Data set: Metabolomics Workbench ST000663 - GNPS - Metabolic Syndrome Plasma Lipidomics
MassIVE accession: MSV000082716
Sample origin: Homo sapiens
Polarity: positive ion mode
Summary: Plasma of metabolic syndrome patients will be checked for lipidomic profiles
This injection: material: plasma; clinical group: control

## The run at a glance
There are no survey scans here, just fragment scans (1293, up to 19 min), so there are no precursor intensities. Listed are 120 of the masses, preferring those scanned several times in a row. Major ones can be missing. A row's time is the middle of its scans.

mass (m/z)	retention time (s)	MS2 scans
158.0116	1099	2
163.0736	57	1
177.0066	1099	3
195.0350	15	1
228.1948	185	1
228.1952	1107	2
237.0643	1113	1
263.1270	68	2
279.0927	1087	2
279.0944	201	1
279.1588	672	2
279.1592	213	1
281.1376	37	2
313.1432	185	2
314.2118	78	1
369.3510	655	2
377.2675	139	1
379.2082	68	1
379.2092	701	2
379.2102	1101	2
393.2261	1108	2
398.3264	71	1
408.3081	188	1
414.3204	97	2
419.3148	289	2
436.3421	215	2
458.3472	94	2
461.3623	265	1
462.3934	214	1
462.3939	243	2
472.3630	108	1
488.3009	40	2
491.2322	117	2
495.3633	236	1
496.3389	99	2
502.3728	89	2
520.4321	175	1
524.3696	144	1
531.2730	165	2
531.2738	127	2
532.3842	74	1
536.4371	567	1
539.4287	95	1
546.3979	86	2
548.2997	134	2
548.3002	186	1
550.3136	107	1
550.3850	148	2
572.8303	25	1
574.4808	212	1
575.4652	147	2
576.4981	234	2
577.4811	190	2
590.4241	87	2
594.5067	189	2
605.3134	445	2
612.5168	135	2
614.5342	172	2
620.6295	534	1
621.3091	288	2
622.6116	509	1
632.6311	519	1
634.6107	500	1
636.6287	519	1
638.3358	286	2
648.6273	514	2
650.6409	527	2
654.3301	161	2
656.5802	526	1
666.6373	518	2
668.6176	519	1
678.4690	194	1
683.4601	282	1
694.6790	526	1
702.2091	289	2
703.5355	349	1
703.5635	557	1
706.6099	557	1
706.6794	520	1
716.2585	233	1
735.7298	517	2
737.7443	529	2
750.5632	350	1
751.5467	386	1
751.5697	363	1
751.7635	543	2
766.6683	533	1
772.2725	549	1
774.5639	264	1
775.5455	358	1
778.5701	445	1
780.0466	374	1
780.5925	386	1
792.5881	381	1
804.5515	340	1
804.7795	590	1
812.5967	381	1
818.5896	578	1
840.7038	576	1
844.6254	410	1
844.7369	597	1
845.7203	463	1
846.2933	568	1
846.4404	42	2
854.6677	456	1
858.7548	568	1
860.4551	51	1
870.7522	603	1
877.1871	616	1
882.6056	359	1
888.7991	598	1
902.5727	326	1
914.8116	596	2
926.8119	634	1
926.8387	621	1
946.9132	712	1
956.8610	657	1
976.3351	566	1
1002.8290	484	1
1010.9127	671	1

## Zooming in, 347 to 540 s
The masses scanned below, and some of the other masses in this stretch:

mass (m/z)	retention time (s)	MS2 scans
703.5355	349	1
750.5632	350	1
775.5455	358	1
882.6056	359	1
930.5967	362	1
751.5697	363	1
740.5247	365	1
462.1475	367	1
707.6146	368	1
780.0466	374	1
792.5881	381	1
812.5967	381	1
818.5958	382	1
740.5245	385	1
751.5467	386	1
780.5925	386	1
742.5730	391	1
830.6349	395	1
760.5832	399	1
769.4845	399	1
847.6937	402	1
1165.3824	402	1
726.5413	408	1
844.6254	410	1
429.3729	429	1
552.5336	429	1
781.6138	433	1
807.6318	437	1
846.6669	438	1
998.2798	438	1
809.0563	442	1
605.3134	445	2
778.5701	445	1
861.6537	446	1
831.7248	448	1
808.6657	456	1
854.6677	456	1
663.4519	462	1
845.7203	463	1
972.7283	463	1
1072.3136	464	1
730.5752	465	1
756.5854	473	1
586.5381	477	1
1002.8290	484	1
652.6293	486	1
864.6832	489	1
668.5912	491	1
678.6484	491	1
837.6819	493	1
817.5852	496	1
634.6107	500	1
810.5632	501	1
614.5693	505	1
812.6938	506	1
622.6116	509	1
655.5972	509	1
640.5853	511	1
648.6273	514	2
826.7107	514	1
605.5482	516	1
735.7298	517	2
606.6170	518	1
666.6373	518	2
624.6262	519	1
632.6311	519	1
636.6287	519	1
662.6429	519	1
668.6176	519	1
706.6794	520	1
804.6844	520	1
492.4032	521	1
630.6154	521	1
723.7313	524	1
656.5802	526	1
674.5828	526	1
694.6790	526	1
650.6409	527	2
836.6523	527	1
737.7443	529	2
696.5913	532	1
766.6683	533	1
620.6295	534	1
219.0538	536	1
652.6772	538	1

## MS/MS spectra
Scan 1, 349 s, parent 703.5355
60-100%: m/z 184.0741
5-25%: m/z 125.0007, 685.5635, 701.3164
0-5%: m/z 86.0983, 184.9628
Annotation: A weak lead: SM 33:2;O3, C38H75N2O7P, [M+H]+. (p = 0.59).
Peaks:
  125.0007 C2H6O4P+
  184.0741 C5H15NO4P+

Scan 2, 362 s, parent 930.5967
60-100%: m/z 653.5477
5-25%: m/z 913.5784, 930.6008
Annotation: Likely the lipid PI 40:6 (C49H83O13P, [M+NH4]+). What was isolated is the M+2 isotope of that ion. (p = 0.81)

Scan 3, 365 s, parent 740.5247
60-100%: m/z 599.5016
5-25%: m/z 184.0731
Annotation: Best ion formula, uncertain: C41H75NO8P+. This scan alone may not settle the call. (p = 0.74).
Peaks:
  184.0731 C5H15NO4P+
  599.5016 C39H67O4+

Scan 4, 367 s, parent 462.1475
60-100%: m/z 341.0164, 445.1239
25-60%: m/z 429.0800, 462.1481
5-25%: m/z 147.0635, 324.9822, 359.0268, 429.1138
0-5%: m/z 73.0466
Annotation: Reads as siloxane background ion. (p = 0.95)

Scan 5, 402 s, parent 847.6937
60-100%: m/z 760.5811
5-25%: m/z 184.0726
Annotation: Likely the lipid PC 39:1 (C47H92NO8P, [M+NH4]+). (p = 0.86).
Peaks:
  184.0726 C5H15NO4P+
  760.5811 C42H83NO8P+

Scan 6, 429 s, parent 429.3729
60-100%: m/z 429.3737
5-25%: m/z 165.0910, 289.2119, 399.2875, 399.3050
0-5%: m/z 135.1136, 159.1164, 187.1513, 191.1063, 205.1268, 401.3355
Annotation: Composition C29H49O2+; not identified further. This scan alone may not settle the call.

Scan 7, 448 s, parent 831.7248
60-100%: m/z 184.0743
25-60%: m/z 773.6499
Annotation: A weak lead: SM 43:0;O2, C48H99N2O6P, [M+H]+. (p = 0.68).
Peaks:
  773.6499 C44H90N2O6P+

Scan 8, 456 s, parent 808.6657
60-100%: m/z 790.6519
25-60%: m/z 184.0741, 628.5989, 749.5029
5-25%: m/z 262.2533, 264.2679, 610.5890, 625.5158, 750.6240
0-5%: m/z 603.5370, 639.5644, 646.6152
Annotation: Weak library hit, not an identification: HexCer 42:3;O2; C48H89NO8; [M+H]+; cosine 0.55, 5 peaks. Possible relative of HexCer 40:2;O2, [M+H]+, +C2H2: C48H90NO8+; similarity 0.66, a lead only.

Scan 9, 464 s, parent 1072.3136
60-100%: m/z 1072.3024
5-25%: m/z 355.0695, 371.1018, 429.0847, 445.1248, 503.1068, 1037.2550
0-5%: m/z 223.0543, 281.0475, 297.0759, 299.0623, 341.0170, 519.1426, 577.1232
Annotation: Reads as siloxane background ion. (p = 0.95)

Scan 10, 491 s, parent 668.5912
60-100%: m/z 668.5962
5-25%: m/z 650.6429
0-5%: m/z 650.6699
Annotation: Composition C42H79NNaO3+; not identified further. This ion alone may not settle the call.

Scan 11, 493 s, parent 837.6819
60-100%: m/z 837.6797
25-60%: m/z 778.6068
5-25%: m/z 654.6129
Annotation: Lipid SM 42:1;O2 (C47H95N2O6P, [M+Na]+); chains and positions are not fixed. (p = 0.94).
Peaks:
  778.6068 C44H86NNaO6P+
  837.6797 precursor

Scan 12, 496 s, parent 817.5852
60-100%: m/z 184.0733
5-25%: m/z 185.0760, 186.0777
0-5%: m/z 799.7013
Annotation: Best ion formula, uncertain: C48H83NO7P+. What was isolated is the M+1 isotope of that ion. (p = 0.62)

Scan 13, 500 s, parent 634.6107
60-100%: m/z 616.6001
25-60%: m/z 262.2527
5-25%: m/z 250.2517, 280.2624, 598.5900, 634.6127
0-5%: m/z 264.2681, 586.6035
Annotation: Likely formula C41H79NO3 ([M+H]+, ion C41H80NO3+). (p = 0.99).
Peaks:
  250.2517 C17H32N+
  262.2527 C18H32N+
  264.2681 C18H34N+
  280.2624 C18H34NO+
  598.5900 C41H76NO+
  616.6001 C41H78NO2+
  634.6127 precursor

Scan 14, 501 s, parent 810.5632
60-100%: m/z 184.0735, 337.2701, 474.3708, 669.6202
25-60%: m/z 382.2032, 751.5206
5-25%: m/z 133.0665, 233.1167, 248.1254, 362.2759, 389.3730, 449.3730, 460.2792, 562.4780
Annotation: Best ion formula, uncertain: C45H81NO9P+.

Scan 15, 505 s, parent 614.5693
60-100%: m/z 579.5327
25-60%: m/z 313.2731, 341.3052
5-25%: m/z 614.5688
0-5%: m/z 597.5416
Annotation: Best ion formula, uncertain: C37H76NO5+.
Peaks:
  313.2731 C19H37O3+
  341.3052 C21H41O3+
  579.5327 C37H71O4+
  614.5688 precursor

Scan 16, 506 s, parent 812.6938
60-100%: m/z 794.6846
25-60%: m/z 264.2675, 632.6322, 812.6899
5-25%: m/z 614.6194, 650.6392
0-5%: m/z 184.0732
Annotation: Likely formula C48H93NO8 ([M+H]+, ion C48H94NO8+). (p = 1.00). Likely class: Sphingolipids.
Peaks:
  264.2675 C18H34N+
  614.6194 C42H80NO+
  632.6322 C42H82NO2+
  794.6846 C48H92NO7+
  812.6899 precursor

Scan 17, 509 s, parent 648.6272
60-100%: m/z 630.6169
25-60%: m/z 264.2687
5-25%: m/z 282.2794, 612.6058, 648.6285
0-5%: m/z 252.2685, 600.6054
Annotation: ceramide; Cer 18:1;O2/24:1; C42H81NO3; [M+H]+. Double-bond positions are not determined.
Peaks:
  252.2685 C17H34N+
  264.2687 C18H34N+
  282.2794 C18H36NO+
  612.6058 C42H78NO+
  630.6169 C42H80NO2+
  648.6285 precursor

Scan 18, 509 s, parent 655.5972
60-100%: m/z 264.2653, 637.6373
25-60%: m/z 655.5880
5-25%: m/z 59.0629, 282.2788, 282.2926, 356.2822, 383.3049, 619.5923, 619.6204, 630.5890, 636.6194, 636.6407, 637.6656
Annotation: Best ion formula, uncertain: C39H79N2O5+. This scan alone may not settle the call.

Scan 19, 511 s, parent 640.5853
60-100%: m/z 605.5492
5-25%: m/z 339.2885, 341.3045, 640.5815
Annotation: Likely formula C39H74O5 ([M+NH4]+, ion C39H78NO5+). (p = 1.00). Likely class: Glycerolipids.
Peaks:
  339.2885 C21H39O3+
  341.3045 C21H41O3+
  605.5492 C39H73O4+
  640.5815 precursor

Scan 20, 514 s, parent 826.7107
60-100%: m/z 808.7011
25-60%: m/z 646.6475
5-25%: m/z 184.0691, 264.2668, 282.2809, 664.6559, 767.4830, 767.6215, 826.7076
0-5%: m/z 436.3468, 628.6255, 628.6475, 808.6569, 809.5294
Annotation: Likely formula C49H95NO8 ([M+H]+, ion C49H96NO8+). (p = 0.96). Likely class: Sphingolipids.
Peaks:
  264.2668 C18H34N+
  282.2809 C18H36NO+
  628.6255 C39H82NO4+
  646.6475 C43H84NO2+
  664.6559 C43H86NO3+
  808.7011 C49H94NO7+
  826.7076 precursor

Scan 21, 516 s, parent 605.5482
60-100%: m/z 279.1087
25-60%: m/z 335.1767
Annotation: Best ion formula, uncertain: C39H73O4+. This ion alone may not settle the call.

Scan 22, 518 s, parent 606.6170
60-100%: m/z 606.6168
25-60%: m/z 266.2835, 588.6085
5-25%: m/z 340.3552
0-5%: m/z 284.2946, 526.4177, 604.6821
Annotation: Composition C40H80NO2+; not identified further. (p = 1.00). Likely class: Sphingolipids.
Peaks:
  266.2835 C18H36N+
  284.2946 C18H38NO+
  340.3552 C22H46NO+
  588.6085 C40H78NO+
  606.6168 precursor

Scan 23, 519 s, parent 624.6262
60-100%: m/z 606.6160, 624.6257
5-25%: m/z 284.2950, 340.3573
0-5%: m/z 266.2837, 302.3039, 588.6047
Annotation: C40H81NO3, seen as [M+H]+: Cer 40:0;O2. (ceramide).
Peaks:
  266.2837 C18H36N+
  284.2950 C18H38NO+
  302.3039 C18H40NO2+
  340.3573 C22H46NO+
  588.6047 C40H78NO+
  606.6160 C40H80NO2+
  624.6257 precursor

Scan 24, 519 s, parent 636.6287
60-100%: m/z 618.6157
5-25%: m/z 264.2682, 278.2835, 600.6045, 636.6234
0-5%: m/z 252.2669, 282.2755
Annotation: Composition C41H82NO3+; not identified further. (p = 1.00). Likely class: Sphingolipids.
Peaks:
  252.2669 C17H34N+
  264.2682 C18H34N+
  278.2835 C19H36N+
  600.6045 C41H78NO+
  618.6157 C41H80NO2+
  636.6234 precursor

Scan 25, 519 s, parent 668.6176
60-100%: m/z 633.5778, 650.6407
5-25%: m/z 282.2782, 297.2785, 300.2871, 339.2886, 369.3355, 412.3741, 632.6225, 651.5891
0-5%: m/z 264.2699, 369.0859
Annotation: Likely formula C41H78O5 ([M+NH4]+, ion C41H82NO5+). (p = 0.96). Likely class: Glycerolipids.
Peaks:
  282.2782 C18H36NO+
  297.2785 C19H37O2+
  339.2886 C21H39O3+
  369.3355 C23H45O3+
  633.5778 C41H77O4+
  651.5891 C41H79O5+

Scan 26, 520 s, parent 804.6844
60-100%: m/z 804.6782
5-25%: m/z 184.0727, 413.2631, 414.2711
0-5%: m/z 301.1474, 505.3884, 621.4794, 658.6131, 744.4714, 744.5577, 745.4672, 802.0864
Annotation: [M+H]+ of PC O-38:0, C46H94NO7P (rule-based lipid annotation).
Peaks:
  184.0727 C5H15NO4P+
  658.6131 C43H80NO3+
  804.6782 precursor

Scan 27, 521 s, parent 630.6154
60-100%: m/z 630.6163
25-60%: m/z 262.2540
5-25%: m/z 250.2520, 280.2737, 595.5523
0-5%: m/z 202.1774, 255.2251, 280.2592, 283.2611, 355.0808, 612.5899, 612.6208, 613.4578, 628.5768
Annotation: Likely formula C42H81NO3 ([M+H-H2O]+, ion C42H80NO2+). (p = 0.84). Likely class: Fatty Acyls.
Peaks:
  250.2520 C17H32N+
  262.2540 C18H32N+
  283.2611 C18H35O2+
  630.6163 precursor

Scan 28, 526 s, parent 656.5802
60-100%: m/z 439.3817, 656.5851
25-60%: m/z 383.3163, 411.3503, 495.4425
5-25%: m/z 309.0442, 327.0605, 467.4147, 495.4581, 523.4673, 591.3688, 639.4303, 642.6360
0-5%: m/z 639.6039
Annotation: Lipid: TG 36:0 (C39H74O6, [M+NH4]+). Only the total of carbons and double bonds is known.
Peaks:
  383.3163 C23H43O4+
  495.4425 C31H59O4+
  656.5851 precursor

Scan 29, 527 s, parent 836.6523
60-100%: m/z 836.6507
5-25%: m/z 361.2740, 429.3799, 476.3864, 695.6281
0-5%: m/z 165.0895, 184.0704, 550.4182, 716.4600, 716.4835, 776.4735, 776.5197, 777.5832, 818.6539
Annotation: Composition C49H91NO7P+; not identified further. (p = 0.96). Likely class: Glycerophospholipids.
Peaks:
  361.2740 C23H37O3+
  476.3864 C26H55NO4P+
  777.5832 C46H82O7P+
  836.6507 precursor

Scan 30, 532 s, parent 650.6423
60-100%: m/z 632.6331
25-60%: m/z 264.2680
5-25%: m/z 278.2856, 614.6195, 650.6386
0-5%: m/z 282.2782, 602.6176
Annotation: Lipid: Cer 18:1;O2/24:0 (C42H83NO3, [M+H]+).
Peaks:
  264.2680 C18H34N+
  278.2856 C19H36N+
  282.2782 C18H36NO+
  614.6195 C42H80NO+
  632.6331 C42H82NO2+
  650.6386 precursor

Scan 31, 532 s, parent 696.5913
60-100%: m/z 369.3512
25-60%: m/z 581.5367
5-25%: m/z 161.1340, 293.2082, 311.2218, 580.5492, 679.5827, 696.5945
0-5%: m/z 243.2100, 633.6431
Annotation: Composition C45H78NO4+; not identified further. (p = 0.96). Likely class: Steroids and steroid derivatives.
Peaks:
  243.2100 C18H27+
  311.2218 C18H31O4+
  369.3512 C27H45+
  696.5945 precursor

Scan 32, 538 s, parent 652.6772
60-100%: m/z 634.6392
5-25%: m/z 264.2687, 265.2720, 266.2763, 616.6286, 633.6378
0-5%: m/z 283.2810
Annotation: Ranked ion formulas (unconfirmed): C46H86N+, score 0.25.

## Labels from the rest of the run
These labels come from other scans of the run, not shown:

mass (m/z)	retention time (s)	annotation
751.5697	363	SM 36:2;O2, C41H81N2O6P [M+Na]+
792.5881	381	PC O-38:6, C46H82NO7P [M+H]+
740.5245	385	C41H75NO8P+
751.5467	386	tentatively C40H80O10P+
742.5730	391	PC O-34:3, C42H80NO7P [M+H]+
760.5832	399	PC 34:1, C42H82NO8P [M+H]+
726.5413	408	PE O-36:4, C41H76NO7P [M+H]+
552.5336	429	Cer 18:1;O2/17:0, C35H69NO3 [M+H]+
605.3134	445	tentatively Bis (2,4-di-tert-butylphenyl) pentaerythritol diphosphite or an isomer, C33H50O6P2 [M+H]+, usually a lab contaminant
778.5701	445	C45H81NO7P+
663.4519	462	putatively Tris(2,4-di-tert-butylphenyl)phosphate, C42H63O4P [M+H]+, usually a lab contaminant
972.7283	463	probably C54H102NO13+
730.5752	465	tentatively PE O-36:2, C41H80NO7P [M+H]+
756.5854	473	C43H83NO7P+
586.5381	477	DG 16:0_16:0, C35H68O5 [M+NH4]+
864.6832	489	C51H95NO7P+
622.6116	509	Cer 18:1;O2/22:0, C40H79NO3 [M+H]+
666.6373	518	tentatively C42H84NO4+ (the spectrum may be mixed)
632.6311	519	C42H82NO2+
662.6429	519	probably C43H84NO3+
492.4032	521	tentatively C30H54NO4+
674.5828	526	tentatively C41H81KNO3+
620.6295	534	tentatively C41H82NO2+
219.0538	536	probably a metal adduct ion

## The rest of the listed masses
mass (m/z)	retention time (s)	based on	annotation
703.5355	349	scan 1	tentatively SM 33:2;O3, C38H75N2O7P [M+H]+
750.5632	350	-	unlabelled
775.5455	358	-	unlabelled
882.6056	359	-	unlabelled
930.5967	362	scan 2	perhaps an isotope peak of C49H87NO13P+
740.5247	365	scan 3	tentatively C41H75NO8P+
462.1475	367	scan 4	probably a siloxane background ion
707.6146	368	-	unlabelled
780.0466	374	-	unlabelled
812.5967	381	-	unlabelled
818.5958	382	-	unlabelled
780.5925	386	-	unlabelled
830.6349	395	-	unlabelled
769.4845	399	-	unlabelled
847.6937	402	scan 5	likely PC 39:1, C47H92NO8P [M+NH4]+
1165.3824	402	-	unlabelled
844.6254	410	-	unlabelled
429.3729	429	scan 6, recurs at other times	probably C29H49O2+ (perhaps background, or a peak's tail)
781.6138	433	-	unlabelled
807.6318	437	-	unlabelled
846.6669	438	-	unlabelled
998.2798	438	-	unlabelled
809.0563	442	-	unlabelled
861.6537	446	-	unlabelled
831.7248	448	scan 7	tentatively SM 43:0;O2, C48H99N2O6P [M+H]+
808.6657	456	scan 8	unlabelled
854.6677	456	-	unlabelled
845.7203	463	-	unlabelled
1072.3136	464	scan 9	probably a siloxane background ion
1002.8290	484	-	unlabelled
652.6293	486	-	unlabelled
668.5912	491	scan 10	probably C42H79NNaO3+
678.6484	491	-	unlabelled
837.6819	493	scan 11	SM 42:1;O2, C47H95N2O6P [M+Na]+
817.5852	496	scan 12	perhaps an isotope peak of C48H83NO7P+
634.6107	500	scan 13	probably C41H79NO3 [M+H]+
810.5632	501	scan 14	tentatively C45H81NO9P+
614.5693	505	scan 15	tentatively C37H76NO5+
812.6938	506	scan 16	probably C48H93NO8 [M+H]+
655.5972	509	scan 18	tentatively C39H79N2O5+
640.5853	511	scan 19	probably C39H74O5 [M+NH4]+
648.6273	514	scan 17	Cer 18:1;O2/24:1, C42H81NO3 [M+H]+
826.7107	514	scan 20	probably C49H95NO8 [M+H]+
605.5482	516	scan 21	tentatively C39H73O4+
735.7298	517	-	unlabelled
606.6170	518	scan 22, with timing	probably [M+H-H2O]+ of the molecule that gives 624.6262 (putatively Cer 40:0;O2)
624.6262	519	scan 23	putatively Cer 40:0;O2, C40H81NO3 [M+H]+
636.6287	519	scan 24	C41H82NO3+
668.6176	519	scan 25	probably C41H78O5 [M+NH4]+
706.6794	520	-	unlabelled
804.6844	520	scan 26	PC O-38:0, C46H94NO7P [M+H]+
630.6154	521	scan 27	probably C42H81NO3 [M+H-H2O]+
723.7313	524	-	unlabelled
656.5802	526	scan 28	TG 36:0, C39H74O6 [M+NH4]+
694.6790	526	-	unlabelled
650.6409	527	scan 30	Cer 18:1;O2/24:0, C42H83NO3 [M+H]+
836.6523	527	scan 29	C49H91NO7P+
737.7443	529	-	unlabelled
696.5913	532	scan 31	C45H78NO4+
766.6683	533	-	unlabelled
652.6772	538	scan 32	unlabelled

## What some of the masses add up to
- At 519 s, 2 masses probably come from one molecule, putatively Cer 40:0;O2 (C40H81NO3): 624.6262 [M+H]+ and 606.6170 [M+H-H2O]+.